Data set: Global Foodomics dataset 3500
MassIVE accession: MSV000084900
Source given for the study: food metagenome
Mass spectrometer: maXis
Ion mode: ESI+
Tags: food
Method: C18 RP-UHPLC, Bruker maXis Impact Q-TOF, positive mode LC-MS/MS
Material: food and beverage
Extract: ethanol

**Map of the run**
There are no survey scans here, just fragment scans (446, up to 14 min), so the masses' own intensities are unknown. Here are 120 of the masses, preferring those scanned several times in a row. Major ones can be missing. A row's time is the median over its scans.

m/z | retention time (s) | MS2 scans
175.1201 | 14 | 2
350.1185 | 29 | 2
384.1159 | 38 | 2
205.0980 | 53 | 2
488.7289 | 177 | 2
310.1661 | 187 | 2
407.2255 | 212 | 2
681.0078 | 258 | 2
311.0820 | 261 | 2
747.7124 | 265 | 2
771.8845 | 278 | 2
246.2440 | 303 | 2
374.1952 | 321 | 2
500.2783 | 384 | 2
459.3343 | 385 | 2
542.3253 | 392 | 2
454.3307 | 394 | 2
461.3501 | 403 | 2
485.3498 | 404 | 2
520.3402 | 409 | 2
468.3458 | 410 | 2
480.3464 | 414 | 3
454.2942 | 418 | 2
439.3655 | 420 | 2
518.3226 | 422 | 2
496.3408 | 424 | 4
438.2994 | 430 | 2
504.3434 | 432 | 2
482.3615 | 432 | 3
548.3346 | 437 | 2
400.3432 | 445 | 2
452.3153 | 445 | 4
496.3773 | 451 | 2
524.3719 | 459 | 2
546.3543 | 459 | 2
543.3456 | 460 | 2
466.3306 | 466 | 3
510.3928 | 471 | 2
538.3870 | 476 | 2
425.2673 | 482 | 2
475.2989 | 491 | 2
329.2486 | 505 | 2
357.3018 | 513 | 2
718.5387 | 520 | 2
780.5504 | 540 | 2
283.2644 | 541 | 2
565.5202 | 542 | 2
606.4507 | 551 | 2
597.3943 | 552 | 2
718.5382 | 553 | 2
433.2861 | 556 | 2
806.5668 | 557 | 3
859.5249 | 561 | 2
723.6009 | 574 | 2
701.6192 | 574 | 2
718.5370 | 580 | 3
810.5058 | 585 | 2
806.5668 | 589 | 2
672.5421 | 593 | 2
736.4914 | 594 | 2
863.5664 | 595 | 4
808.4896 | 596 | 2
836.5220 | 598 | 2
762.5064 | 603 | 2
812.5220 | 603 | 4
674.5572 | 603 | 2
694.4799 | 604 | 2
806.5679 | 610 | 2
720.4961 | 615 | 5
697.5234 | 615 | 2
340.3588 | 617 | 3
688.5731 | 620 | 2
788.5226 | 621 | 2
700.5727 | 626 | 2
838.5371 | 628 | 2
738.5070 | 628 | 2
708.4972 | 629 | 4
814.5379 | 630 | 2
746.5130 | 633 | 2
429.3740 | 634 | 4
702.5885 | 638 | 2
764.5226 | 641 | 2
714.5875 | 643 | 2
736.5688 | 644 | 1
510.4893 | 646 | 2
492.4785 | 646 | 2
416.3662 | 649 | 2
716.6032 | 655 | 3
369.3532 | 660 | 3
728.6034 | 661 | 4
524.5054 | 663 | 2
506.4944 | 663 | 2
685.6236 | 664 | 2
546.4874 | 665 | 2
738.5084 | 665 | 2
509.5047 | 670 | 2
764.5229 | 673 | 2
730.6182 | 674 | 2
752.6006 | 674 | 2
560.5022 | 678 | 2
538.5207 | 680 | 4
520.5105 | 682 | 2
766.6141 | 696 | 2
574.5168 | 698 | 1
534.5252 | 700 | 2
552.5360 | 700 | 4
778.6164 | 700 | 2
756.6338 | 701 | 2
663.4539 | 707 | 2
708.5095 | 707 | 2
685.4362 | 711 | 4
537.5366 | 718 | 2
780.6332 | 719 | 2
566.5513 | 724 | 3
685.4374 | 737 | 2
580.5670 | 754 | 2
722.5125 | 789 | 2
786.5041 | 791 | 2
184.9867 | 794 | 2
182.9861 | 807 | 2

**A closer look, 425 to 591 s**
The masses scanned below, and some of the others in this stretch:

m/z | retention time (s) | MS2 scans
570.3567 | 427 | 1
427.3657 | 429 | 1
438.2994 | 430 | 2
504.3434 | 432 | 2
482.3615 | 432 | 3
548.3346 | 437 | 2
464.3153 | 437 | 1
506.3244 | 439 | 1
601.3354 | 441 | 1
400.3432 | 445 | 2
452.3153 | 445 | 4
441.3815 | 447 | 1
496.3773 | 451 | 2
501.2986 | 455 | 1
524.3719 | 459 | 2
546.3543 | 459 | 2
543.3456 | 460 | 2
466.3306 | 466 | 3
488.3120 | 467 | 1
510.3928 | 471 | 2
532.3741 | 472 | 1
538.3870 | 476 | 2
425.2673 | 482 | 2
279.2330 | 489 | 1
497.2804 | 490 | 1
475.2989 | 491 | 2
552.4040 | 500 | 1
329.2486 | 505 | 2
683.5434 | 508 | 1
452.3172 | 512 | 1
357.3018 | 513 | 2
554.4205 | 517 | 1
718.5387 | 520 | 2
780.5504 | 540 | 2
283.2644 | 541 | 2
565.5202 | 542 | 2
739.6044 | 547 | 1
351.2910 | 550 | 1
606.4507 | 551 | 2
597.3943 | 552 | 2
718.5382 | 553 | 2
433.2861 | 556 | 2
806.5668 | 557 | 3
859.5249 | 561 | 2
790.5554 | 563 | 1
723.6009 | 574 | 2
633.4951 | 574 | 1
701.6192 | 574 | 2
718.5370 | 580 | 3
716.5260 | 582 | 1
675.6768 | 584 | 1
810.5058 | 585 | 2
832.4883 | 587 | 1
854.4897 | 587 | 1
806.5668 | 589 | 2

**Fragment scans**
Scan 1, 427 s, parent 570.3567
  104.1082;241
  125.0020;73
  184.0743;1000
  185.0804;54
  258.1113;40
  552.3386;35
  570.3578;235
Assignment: Fragments are those of a lysophosphatidylcholine. Mass fits LPC 22:5, C30H52NO7P, as [M+H]+.
Peak assignments: 104.1082 C5H14NO+; 184.0743 C5H15NO4P+; 570.3578 precursor

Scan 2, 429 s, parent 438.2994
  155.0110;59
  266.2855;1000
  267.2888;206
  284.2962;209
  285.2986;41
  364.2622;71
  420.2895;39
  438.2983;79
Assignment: C21H44NO6P, seen as [M+H]+: LPE O-16:1. The chain is known only by its carbons and double bonds. Belongs to ether lysophosphatidylethanolamine.
Peak assignments: 155.0110 C3H8O5P+; 266.2855 C18H36N+; 284.2962 C18H38NO+; 364.2622 C18H39NO4P+ (C3H6O2 lost); 420.2895 C21H43NO5P+ (H2O lost); 438.2983 precursor

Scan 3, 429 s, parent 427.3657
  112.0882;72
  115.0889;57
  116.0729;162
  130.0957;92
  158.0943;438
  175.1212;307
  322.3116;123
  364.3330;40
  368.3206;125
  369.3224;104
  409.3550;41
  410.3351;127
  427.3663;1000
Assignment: Likely formula C23H46N4O3 ([M+H]+, ion C23H47N4O3+). (p = 0.98). Class: Carboxylic acids and derivatives.
Chance of each structure for C23H46N4O3 [M+H]+: CCCCCCCCCCCCCCCCC(=O)NC(CCCNC(=N)N)C(=O)O (in silico), p=0.12; not listed, p=0.88
Peak assignments: 112.0882 C5H10N3+; 158.0943 C6H12N3O2+; 175.1212 C6H15N4O2+; 364.3330 C22H42N3O+ (CH5NO2 lost); 368.3206 C22H42NO3+ (CH5N3 lost); 409.3550 C23H45N4O2+ (H2O lost); 427.3663 precursor

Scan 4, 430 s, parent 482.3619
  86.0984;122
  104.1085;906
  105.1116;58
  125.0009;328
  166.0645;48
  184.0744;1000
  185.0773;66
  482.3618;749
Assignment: [M+H]+ of LPC O-16:0, C24H52NO6P; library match, given at the level the spectrum supports. Belongs to ether lysophosphatidylcholine.
Peak assignments: 104.1085 C5H14NO+; 125.0009 C2H6O4P+; 166.0645 C5H13NO3P+; 184.0744 C5H15NO4P+; 482.3618 precursor

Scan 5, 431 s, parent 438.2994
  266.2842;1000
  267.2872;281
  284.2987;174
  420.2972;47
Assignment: The ion is C21H45NO6P+. A better scan would help confirm this.

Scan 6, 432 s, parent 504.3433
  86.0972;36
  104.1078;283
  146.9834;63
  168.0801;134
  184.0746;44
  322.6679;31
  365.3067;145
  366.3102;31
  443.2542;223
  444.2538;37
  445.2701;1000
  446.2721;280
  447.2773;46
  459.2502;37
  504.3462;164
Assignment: Appears at about the same time as scan 4, and the two masses fit one molecule, C24H52NO6P, as [M+H]+ there and [M+Na]+ here. A weak lead: LPC O-16:0, C24H52NO6P, [M+Na]+. (p = 0.61).
Peak assignments: 104.1078 C5H14NO+; 146.9834 C2H5NaO4P+; 445.2701 C21H43NaO6P+ (C3H9N lost); 504.3462 precursor

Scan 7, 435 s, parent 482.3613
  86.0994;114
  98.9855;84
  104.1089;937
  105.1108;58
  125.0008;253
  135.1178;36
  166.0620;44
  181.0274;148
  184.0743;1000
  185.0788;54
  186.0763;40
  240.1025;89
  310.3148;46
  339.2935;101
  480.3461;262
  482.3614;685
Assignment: Probably LPC O-16:0, C24H52NO6P, as [M+H]+. (p = 0.75).
Peak assignments: 98.9855 H4O4P+; 125.0008 C2H6O4P+; 181.0274 C5H10O5P+; 184.0743 C5H15NO4P+; 339.2935 C21H39O3+; 482.3614 precursor

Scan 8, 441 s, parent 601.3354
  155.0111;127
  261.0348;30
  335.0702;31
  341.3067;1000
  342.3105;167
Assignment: Probably LPI 18:0, C27H53O12P, as [M+H]+. (p = 0.78).
Peak assignments: 155.0111 C3H8O5P+; 341.3067 C21H41O3+

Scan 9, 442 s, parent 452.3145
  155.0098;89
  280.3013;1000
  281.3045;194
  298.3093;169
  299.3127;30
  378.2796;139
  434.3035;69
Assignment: Probably LPE O-17:1, C22H46NO6P, as [M+H]+. A better scan would help confirm this. (p = 0.84).
Peak assignments: 280.3013 C19H38N+; 378.2796 C19H41NO4P+ (C3H6O2 lost)

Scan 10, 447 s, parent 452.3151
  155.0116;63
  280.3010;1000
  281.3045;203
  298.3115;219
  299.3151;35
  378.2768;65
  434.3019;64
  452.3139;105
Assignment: A weak lead: LPE O-17:1, C22H46NO6P, [M+H]+. (p = 0.64).
Peak assignments: 155.0116 C3H8O5P+; 280.3010 C19H38N+; 298.3115 C19H40NO+; 452.3139 precursor

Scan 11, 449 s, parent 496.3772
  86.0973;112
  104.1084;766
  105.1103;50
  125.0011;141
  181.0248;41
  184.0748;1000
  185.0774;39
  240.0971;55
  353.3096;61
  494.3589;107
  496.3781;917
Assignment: Probably LPC O-17:0, C25H54NO6P, as [M+H]+. (p = 0.76).
Peak assignments: 86.0973 C5H12N+; 104.1084 C5H14NO+; 125.0011 C2H6O4P+; 184.0748 C5H15NO4P+; 353.3096 C22H41O3+; 496.3781 precursor

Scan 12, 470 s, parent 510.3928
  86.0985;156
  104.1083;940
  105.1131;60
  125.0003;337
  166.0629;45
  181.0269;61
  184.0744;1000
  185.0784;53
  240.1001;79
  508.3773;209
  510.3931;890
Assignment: [M+H]+ of LPC O-18:0, C26H56NO6P; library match, given at the level the spectrum supports. (ether lysophosphatidylcholine).
Peak assignments: 104.1083 C5H14NO+; 125.0003 C2H6O4P+; 184.0744 C5H15NO4P+; 510.3931 precursor

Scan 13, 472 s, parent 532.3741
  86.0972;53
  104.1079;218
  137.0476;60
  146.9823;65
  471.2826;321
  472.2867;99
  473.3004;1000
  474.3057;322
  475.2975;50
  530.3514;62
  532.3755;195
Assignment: Elutes with scan 12, and together they fit one molecule, C26H56NO6P, as [M+H]+ there and [M+Na]+ here. The ion is then C26H56NNaO6P+.

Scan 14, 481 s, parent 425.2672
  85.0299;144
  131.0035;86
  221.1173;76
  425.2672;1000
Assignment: Tentative composition C20H42O7P+. A better scan would help confirm this.

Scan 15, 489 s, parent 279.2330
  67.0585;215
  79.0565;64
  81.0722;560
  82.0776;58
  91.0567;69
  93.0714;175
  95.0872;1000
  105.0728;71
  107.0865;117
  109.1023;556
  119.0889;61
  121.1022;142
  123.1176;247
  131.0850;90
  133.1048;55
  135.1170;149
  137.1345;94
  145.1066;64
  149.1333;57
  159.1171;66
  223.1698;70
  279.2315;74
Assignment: The ion is C18H31O2+. (p = 0.98). Class: Fatty Acyls. A better scan would help confirm this.
Peak assignments: 93.0714 C7H9+; 95.0872 C7H11+; 107.0865 C8H11+; 109.1023 C8H13+; 121.1022 C9H13+; 123.1176 C9H15+; 135.1170 C10H15+; 149.1333 C11H17+; 223.1698 C14H23O2+ (C4H8 lost); 279.2315 precursor

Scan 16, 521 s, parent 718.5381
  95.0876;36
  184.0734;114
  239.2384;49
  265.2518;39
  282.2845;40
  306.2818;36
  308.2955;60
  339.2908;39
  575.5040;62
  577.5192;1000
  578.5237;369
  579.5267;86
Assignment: The ion is C39H77NO8P+.

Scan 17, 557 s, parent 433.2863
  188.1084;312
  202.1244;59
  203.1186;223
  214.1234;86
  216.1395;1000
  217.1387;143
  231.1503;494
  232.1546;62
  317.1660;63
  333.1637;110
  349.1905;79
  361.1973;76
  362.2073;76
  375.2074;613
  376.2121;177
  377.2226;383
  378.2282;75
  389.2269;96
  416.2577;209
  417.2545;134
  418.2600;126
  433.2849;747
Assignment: Ranked ion formulas (unconfirmed): C20H41N4O4S+ 0.41. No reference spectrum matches.

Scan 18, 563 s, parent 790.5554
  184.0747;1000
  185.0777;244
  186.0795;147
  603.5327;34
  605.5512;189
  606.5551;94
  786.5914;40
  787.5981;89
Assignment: Tentative composition C42H79NO10P+. What was isolated is the M+2 isotope of that ion. (p = 0.54)

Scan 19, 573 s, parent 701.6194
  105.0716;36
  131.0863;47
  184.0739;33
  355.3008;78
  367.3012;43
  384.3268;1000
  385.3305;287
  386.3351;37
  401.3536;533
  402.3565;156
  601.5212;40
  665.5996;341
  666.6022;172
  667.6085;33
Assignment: Tentative composition C44H81N2O4+. (p = 0.67). Class: Fatty Acyls.
Chance of each structure for C44H80N2O4 [M+H]+: CCCCCCC(O)CCCCCCCCCCC(=O)NCc1cccc(CNC(=O)CCCCCCCCCCC(O)CCCCCC)c1, p=0.28; CCCCCCC(O)CCCCCCCCCCC(=O)NCc1ccc(CNC(=O)CCCCCCCCCCC(O)CCCCCC)cc1, p=0.17; CCCCCCCC(O)CCCCCCCCCC(=O)NCc1cccc(CNC(=O)CCCCCCCCCC(O)CCCCCCC)c1, p=0.03; not listed, p=0.52
Peak assignments: 131.0863 C10H11+; 355.3008 C25H39O+; 367.3012 C26H39O+; 601.5212 C39H69O4+; 665.5996 C44H77N2O2+ (2 H2O lost)

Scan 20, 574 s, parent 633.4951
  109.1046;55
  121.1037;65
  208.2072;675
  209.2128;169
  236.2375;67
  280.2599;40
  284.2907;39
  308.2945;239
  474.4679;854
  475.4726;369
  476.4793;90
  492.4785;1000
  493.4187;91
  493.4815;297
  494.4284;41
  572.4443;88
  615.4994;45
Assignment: Probably PE-Cer 32:1;O2, C34H69N2O6P, as [M+H]+. (p = 0.72).
Peak assignments: 208.2072 C14H26N+; 474.4679 C32H60NO+; 492.4785 C32H62NO2+

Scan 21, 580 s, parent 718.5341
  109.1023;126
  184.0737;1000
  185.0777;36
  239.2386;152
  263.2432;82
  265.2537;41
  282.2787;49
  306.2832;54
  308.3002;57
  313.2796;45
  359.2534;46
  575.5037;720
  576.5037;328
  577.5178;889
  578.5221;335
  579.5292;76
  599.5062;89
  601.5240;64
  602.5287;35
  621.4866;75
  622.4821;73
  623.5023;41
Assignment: Tentative composition C39H75NO8P+. (p = 0.85) Class: Glycerophospholipids. What was isolated is the M+2 isotope of that ion.

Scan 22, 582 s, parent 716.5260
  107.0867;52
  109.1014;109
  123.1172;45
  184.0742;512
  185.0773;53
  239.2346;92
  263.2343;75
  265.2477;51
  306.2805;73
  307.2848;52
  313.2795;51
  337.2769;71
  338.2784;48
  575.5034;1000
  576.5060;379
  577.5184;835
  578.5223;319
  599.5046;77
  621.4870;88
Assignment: The ion is C39H75NO8P+. (p = 1.00). Class: Glycerophospholipids.
Peak assignments: 107.0867 C8H11+; 109.1014 C8H13+; 123.1172 C9H15+; 184.0742 C5H15NO4P+; 306.2805 C20H36NO+; 337.2769 C21H37O3+; 621.4870 C34H70O7P+ (C5H5NO lost)

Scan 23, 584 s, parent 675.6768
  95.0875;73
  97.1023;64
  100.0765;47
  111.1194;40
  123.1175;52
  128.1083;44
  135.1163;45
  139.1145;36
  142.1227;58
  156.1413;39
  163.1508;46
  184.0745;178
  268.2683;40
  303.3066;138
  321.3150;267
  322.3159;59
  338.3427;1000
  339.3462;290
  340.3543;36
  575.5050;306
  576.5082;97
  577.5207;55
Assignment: A weak lead: FA 22:1 amide, C22H43NO, [2M+H]+. Another ion of the same compound would help confirm this. (p = 0.74).
Peak assignments: 97.1023 C7H13+; 100.0765 C5H10NO+; 123.1175 C9H15+; 128.1083 C7H14NO+; 303.3066 C22H39+; 338.3427 C22H44NO+

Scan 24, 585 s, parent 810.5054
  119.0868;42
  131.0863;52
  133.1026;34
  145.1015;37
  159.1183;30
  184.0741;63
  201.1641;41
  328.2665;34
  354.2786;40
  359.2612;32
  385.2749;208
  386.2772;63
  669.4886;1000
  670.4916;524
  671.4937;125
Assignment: The ion is C47H73NO8P+.

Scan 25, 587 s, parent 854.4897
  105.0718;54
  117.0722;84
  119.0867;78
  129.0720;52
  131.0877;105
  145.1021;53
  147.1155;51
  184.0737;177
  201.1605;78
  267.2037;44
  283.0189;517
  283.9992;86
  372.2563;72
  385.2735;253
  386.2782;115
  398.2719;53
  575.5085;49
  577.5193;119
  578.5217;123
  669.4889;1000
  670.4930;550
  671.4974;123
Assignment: Small ions: 145.1021 C11H13+, 119.0867 C9H11+. No formula scored well. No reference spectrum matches.

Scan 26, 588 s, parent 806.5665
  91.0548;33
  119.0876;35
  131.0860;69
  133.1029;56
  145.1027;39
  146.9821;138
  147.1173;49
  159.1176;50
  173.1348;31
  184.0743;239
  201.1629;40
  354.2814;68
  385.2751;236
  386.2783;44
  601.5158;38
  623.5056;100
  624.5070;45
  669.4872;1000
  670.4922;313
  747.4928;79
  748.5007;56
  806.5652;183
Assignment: Likely formula C46H80NO8P ([M+H]+, ion C46H81NO8P+). A better scan would help confirm this. (p = 0.78).
Peak assignments: 131.0860 C10H11+; 133.1029 C10H13+; 147.1173 C11H15+; 159.1176 C12H15+; 184.0743 C5H15NO4P+; 669.4872 C38H70O7P+; 748.5007 C42H71NO8P+ (C4H10 lost)

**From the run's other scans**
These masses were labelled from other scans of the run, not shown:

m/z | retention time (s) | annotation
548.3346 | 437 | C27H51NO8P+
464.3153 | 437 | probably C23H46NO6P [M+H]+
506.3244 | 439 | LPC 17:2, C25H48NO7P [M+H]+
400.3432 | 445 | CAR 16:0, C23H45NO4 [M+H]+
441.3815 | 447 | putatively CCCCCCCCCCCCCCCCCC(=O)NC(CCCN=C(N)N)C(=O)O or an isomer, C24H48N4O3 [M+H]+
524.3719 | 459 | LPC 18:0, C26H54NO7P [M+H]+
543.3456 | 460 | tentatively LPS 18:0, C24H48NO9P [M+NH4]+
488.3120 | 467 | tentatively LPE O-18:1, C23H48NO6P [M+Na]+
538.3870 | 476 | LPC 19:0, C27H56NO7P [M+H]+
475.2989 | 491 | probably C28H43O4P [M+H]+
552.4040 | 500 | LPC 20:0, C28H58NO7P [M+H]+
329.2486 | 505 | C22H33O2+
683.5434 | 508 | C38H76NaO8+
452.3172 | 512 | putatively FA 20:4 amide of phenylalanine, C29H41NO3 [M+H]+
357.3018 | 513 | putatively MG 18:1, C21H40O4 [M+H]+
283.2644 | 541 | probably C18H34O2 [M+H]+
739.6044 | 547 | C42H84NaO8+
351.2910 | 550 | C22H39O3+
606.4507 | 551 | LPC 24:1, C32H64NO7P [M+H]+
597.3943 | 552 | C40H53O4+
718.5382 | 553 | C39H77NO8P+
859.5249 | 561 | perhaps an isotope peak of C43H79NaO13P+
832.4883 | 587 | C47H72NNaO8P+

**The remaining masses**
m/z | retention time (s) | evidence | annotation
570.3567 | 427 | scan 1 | LPC 22:5, C30H52NO7P [M+H]+
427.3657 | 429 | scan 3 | probably C23H46N4O3 [M+H]+
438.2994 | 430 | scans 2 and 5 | putatively LPE O-16:1, C21H44NO6P [M+H]+
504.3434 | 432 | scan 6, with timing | probably [M+Na]+ of the molecule that gives 482.3615 (putatively LPC O-16:0)
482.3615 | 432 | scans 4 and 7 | putatively LPC O-16:0, C24H52NO6P [M+H]+
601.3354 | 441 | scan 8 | likely LPI 18:0, C27H53O12P [M+H]+
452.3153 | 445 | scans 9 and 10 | likely LPE O-17:1, C22H46NO6P [M+H]+
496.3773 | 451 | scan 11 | likely LPC O-17:0, C25H54NO6P [M+H]+
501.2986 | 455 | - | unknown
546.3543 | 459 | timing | probably [M+Na]+ of the molecule that gives 524.3719 (LPC 18:0)
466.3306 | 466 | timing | probably [M+H]+ of the molecule that gives 488.3120 (tentatively LPE O-18:1)
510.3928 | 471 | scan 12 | putatively LPC O-18:0, C26H56NO6P [M+H]+
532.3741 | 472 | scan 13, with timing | probably [M+Na]+ of the molecule that gives 510.3928 (putatively LPC O-18:0)
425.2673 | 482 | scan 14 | tentatively C20H42O7P+
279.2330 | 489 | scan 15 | probably C18H31O2+
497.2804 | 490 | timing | probably [M+Na]+ of the molecule that gives 475.2989 (C28H43O4P)
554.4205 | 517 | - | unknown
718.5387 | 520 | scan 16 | probably C39H77NO8P+
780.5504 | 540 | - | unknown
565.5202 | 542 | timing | probably [2M+H]+ of the molecule that gives 283.2644 (C18H34O2)
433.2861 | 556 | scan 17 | unknown
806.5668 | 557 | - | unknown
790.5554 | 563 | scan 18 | perhaps an isotope peak of C42H79NO10P+
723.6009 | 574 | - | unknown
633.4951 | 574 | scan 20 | likely PE-Cer 32:1;O2, C34H69N2O6P [M+H]+
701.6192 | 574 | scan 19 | tentatively C44H81N2O4+
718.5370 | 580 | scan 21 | perhaps an isotope peak of C39H75NO8P+
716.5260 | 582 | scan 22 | C39H75NO8P+
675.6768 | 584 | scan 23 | tentatively FA 22:1 amide, C22H43NO [2M+H]+, usually a lab contaminant
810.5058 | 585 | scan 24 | probably C47H73NO8P+
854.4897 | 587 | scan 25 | unknown
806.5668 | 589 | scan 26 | probably C46H80NO8P [M+H]+

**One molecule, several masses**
- At 432 s, 2 masses probably come from one molecule, putatively LPC O-16:0 (C24H52NO6P): 482.3615 [M+H]+ and 504.3434 [M+Na]+.
- At 459 s, 2 masses probably come from one molecule, LPC 18:0 (C26H54NO7P): 524.3719 [M+H]+ and 546.3543 [M+Na]+.
- At 467 s, 2 masses probably come from one molecule, tentatively LPE O-18:1 (C23H48NO6P): 488.3120 [M+Na]+ and 466.3306 [M+H]+.
- At 471 s, 2 masses probably come from one molecule, putatively LPC O-18:0 (C26H56NO6P): 510.3928 [M+H]+ and 532.3741 [M+Na]+.
- At 491 s, 2 masses probably come from one molecule, C28H43O4P: 475.2989 [M+H]+ and 497.2804 [M+Na]+.
- At 541 s, 2 masses probably come from one molecule, C18H34O2: 283.2644 [M+H]+ and 565.5202 [2M+H]+.